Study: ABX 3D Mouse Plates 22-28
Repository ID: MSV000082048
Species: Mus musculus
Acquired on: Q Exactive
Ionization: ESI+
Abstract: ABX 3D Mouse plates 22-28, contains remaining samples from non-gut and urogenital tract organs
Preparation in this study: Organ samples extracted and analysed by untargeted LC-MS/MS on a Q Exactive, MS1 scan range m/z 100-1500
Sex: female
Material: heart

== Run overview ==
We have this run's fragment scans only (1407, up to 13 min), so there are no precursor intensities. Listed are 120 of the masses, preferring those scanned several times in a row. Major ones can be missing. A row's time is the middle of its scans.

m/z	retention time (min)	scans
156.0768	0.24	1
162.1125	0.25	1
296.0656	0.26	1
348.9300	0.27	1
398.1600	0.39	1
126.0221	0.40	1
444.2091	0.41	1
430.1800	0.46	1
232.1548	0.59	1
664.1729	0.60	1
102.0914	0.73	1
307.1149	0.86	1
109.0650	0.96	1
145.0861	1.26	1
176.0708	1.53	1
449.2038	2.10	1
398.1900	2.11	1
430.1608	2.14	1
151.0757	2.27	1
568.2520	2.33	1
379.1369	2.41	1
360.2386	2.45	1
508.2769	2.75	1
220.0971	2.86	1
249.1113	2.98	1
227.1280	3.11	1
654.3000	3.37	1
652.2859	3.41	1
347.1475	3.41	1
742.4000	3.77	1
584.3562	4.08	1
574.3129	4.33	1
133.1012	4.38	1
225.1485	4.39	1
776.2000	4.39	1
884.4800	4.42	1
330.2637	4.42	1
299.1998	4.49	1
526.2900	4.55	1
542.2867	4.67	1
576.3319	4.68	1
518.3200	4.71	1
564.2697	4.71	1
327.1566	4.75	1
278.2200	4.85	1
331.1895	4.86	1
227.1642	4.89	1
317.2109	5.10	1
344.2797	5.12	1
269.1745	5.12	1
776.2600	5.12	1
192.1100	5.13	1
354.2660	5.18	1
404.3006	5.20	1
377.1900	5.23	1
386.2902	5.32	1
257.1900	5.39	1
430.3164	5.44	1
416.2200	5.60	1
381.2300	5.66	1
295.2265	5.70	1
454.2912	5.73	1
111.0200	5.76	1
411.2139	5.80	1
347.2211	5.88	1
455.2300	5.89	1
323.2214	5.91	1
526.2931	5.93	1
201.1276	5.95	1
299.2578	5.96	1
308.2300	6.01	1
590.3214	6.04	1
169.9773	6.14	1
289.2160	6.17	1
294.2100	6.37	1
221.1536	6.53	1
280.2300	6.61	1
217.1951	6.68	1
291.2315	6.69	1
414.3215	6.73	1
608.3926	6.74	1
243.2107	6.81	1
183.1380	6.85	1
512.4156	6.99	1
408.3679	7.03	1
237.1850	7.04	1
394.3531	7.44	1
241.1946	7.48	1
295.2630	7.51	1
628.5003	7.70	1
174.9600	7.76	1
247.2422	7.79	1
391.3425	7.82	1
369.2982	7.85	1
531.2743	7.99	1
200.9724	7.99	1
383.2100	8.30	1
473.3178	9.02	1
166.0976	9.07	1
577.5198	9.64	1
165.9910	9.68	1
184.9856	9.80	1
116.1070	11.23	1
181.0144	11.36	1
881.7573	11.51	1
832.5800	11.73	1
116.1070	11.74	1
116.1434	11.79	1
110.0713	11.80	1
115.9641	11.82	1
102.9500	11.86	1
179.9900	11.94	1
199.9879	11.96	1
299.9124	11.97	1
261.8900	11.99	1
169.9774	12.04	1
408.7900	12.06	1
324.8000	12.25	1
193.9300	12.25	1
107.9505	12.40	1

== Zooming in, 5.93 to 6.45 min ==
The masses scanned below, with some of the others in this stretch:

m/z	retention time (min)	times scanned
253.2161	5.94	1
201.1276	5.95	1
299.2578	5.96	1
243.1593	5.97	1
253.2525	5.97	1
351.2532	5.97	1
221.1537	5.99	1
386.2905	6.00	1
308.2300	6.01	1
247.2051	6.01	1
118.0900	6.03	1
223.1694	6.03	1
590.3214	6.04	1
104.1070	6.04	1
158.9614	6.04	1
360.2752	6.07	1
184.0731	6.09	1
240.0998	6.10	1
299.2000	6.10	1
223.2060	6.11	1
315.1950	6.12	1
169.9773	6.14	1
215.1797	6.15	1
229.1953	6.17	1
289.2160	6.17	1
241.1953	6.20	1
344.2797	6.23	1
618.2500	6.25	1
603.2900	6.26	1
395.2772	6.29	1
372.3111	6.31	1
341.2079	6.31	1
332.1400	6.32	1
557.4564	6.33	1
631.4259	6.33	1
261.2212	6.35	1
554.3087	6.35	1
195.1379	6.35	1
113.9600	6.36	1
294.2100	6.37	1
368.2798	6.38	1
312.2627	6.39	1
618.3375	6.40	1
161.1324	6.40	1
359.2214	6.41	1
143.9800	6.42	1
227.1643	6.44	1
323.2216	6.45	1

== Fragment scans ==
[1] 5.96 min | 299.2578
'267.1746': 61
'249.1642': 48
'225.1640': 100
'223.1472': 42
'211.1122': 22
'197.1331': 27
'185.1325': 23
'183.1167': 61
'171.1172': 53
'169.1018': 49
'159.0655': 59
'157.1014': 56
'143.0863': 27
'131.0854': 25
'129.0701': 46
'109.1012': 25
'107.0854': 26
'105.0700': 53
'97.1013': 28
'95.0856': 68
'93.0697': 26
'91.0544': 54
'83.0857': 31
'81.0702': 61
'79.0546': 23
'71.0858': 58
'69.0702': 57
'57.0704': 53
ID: Best ion formula, uncertain: C18H35O3+.

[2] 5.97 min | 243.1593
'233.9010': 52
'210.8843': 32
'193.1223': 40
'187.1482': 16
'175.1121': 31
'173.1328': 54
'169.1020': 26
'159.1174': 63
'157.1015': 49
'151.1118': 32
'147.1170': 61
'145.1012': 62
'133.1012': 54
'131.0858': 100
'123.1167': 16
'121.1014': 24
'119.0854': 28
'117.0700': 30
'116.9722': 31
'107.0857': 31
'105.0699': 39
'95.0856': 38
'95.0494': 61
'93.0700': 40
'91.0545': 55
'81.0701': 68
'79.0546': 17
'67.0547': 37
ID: Fragment formulas: 159.1174 C12H15+, 131.0858 C10H11+, 81.0701 C6H9+. Best ion formula, uncertain: C13H23O4+.

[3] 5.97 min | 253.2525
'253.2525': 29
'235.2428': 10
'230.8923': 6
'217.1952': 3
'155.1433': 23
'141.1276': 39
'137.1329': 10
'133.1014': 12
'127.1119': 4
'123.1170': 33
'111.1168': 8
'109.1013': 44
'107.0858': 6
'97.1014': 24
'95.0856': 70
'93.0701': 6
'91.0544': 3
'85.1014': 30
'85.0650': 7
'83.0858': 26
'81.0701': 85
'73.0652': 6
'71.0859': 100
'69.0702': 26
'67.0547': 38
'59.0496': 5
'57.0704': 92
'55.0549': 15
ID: Fragment formulas: 71.0859 C5H11+, 57.0704 C4H9+. Ion formula C17H33O+; adduct and structure open.

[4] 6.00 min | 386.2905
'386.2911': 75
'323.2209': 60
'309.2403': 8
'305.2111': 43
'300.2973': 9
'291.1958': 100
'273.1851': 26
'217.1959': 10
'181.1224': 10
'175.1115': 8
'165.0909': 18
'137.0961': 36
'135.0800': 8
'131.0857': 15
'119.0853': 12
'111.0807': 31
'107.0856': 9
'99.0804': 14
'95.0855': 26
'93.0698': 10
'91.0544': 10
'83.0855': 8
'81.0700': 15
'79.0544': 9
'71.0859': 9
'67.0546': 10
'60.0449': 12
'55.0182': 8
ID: Peaks explained: 323.2209 C19H31O4+, 305.2111 C19H29O3+, 291.1958 C18H27O3+, 137.0961 C9H13O+. Ion formula C21H40NO5+; adduct and structure open.

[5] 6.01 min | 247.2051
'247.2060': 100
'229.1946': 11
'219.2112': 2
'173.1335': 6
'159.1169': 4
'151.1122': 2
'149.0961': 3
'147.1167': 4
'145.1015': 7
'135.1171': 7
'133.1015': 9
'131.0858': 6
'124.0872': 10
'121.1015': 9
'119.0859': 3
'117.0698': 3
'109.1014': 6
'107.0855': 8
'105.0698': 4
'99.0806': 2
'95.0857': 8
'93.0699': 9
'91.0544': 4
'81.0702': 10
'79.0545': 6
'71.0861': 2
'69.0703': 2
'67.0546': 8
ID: Fragments: 229.1946 C17H25+, 81.0702 C6H9+. Ion formula C17H27O+; adduct and structure open.

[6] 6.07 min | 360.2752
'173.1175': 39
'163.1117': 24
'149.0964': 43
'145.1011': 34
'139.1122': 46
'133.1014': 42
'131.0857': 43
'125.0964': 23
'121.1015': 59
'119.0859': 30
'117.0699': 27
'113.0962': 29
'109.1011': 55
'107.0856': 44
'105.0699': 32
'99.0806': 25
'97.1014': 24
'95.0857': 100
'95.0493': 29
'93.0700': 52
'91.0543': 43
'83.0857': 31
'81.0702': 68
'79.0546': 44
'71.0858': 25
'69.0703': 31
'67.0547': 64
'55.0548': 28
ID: Ion C19H38NO5+, likely [M+NH4]+ of C19H34O5; structure open.

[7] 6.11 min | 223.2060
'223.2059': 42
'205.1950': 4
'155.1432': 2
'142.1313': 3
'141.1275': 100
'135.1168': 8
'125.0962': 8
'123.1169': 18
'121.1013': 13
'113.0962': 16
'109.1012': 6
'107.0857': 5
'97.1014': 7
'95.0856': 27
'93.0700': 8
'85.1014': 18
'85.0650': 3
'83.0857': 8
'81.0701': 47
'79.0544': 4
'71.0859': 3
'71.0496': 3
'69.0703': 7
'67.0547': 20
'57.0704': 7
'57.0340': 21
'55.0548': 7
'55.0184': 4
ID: Assigned product ions: 141.1275 C9H17O+, 95.0856 C7H11+, 85.1014 C6H13+, 81.0701 C6H9+, 67.0547 C5H7+, 57.0340 C3H5O+. Ion formula C15H27O+; adduct and structure open.

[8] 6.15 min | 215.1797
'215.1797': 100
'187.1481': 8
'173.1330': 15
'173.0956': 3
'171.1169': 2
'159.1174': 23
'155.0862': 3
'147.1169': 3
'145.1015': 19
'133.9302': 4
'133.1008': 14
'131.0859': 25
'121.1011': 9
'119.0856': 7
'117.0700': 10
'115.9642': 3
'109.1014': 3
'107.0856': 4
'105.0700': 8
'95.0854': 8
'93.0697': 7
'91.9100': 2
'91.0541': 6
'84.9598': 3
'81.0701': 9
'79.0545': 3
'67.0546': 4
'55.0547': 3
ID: Assigned ions: 159.1174 C12H15+, 131.0859 C10H11+. Ion formula C16H23+; adduct and structure open.

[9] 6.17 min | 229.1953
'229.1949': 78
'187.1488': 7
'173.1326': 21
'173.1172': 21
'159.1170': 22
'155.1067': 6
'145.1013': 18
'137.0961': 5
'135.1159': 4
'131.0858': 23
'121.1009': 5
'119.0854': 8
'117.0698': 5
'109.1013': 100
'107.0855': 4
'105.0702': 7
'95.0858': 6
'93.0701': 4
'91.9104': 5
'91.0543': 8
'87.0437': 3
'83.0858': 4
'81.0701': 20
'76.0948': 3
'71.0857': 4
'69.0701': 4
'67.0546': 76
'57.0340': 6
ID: Fragment formulas: 159.1170 C12H15+, 131.0858 C10H11+, 109.1013 C8H13+, 67.0546 C5H7+. Ion formula C17H25+; adduct and structure open.

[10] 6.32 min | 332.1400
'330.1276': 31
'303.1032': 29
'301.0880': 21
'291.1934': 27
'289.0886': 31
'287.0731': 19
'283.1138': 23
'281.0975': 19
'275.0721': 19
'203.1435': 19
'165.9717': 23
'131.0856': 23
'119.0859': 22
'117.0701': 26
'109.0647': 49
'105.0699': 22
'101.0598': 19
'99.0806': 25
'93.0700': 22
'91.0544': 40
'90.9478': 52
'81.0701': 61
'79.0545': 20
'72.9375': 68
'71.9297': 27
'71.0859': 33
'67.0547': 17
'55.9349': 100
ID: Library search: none. No confident formula. By mass alone: 117.0701 C9H9+, 109.0647 C7H9O+, 91.0544 C7H7+, 81.0701 C6H9+, 71.0859 C5H11+. Often a marker: 91.0544 (benzyl or tropylium); isomers are possible.

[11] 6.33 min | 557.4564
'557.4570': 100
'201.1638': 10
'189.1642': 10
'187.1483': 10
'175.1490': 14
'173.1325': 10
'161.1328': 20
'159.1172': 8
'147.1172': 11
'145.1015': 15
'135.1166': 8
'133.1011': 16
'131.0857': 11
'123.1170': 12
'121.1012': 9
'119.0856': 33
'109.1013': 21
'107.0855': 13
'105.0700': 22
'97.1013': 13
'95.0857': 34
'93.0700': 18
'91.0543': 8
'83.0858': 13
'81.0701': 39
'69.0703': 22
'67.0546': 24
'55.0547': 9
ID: Fragments: 95.0857 C7H11+, 81.0701 C6H9+. Ion formula C36H61O4+; adduct and structure open.

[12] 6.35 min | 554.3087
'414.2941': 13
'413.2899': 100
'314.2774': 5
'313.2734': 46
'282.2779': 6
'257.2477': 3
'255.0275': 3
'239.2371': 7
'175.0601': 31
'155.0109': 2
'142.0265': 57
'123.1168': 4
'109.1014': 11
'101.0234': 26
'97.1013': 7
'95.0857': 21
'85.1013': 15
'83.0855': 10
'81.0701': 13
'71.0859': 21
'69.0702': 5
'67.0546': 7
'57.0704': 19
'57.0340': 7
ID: Likely the lipid PE 20:1;O2 (C25H48NO10P, [M+H]+).

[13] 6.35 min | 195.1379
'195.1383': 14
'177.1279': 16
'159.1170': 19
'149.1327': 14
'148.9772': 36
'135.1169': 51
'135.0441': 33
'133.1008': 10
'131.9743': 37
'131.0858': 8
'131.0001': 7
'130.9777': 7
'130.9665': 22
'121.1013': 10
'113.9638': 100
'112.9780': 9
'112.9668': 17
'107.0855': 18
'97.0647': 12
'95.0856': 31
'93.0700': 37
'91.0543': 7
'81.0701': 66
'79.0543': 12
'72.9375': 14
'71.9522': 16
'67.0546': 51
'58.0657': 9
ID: Ion C12H19O2+, likely [M+H]+ of C12H18O2; structure open.

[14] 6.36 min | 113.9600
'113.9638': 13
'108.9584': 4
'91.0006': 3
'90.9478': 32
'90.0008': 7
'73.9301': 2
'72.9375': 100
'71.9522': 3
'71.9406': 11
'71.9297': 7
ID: Reads as inorganic or metal-containing ion.

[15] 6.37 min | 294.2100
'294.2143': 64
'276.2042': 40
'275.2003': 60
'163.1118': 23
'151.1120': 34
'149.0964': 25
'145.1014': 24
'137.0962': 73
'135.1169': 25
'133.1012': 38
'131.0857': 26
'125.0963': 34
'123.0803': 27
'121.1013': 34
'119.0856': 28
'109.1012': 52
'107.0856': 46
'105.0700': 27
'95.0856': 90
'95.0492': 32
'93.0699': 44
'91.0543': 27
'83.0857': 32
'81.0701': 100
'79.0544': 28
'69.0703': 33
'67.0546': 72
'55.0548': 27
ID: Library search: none. Formula candidates: C14H32NO3S+, score 0.17. By mass alone: 93.0699 C7H9+, 83.0857 C6H11+, 81.0701 C6H9+, 69.0703 C5H9+, 67.0546 C5H7+.

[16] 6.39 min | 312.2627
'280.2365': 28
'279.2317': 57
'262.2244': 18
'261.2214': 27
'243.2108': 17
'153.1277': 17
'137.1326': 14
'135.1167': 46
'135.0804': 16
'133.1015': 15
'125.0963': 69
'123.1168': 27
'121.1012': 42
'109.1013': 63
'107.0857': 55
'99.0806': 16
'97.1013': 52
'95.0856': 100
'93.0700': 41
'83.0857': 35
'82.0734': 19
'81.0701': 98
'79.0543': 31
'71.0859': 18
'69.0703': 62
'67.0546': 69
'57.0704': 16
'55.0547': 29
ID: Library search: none. No confident formula. Losses from the precursor: CH4O to 280.2365. By mass alone: 109.1013 C8H13+, 95.0856 C7H11+, 81.0701 C6H9+, 69.0703 C5H9+, 67.0546 C5H7+.

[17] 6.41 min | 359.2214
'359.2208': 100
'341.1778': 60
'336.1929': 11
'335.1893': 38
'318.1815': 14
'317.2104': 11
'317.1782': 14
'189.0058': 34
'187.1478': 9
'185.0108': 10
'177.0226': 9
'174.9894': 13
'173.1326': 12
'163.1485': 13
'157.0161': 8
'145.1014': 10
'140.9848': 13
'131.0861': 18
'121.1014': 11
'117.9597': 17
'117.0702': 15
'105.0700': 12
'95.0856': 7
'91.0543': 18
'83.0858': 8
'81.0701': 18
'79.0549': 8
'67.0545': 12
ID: Best ion formula, uncertain: C22H31O4+.

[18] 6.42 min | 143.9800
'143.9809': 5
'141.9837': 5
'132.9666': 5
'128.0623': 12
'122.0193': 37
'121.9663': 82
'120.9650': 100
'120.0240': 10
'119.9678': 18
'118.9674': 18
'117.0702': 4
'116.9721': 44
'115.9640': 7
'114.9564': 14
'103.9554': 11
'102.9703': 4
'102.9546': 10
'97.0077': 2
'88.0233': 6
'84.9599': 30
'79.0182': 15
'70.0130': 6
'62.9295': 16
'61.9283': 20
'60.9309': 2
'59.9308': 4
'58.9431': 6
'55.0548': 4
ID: Reads as inorganic or metal-containing ion.

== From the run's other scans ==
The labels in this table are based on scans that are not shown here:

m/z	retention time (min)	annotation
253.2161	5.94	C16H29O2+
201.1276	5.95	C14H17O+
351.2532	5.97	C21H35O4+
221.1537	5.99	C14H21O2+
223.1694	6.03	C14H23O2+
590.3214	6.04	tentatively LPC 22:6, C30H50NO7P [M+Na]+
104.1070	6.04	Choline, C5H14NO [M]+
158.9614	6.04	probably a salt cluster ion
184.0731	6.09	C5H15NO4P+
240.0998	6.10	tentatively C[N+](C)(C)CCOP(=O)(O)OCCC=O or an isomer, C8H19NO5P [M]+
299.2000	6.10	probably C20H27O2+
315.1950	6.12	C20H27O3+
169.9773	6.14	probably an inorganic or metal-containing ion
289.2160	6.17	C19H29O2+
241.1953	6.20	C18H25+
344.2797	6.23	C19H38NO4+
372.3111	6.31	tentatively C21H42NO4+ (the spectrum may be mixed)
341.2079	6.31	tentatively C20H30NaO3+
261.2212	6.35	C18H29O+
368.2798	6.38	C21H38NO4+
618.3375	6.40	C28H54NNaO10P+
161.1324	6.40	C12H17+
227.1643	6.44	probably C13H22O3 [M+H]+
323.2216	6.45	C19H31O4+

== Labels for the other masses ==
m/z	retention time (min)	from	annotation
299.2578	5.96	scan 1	tentatively C18H35O3+
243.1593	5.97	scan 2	tentatively C13H23O4+
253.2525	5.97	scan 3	C17H33O+
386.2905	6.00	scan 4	C21H40NO5+
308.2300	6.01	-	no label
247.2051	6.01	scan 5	C17H27O+
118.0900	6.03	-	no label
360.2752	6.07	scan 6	probably C19H34O5 [M+NH4]+
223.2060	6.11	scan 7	C15H27O+
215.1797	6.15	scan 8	C16H23+
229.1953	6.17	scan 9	C17H25+
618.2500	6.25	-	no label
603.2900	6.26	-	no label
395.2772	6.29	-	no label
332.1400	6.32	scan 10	no label
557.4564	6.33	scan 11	C36H61O4+
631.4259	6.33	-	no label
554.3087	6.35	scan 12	likely PE 20:1;O2, C25H48NO10P [M+H]+
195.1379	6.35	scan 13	probably C12H18O2 [M+H]+
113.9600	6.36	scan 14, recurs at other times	probably an inorganic or metal-containing ion (perhaps background, or a peak's tail)
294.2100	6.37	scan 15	no label
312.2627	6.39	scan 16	no label
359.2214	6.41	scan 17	tentatively C22H31O4+
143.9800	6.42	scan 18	probably an inorganic or metal-containing ion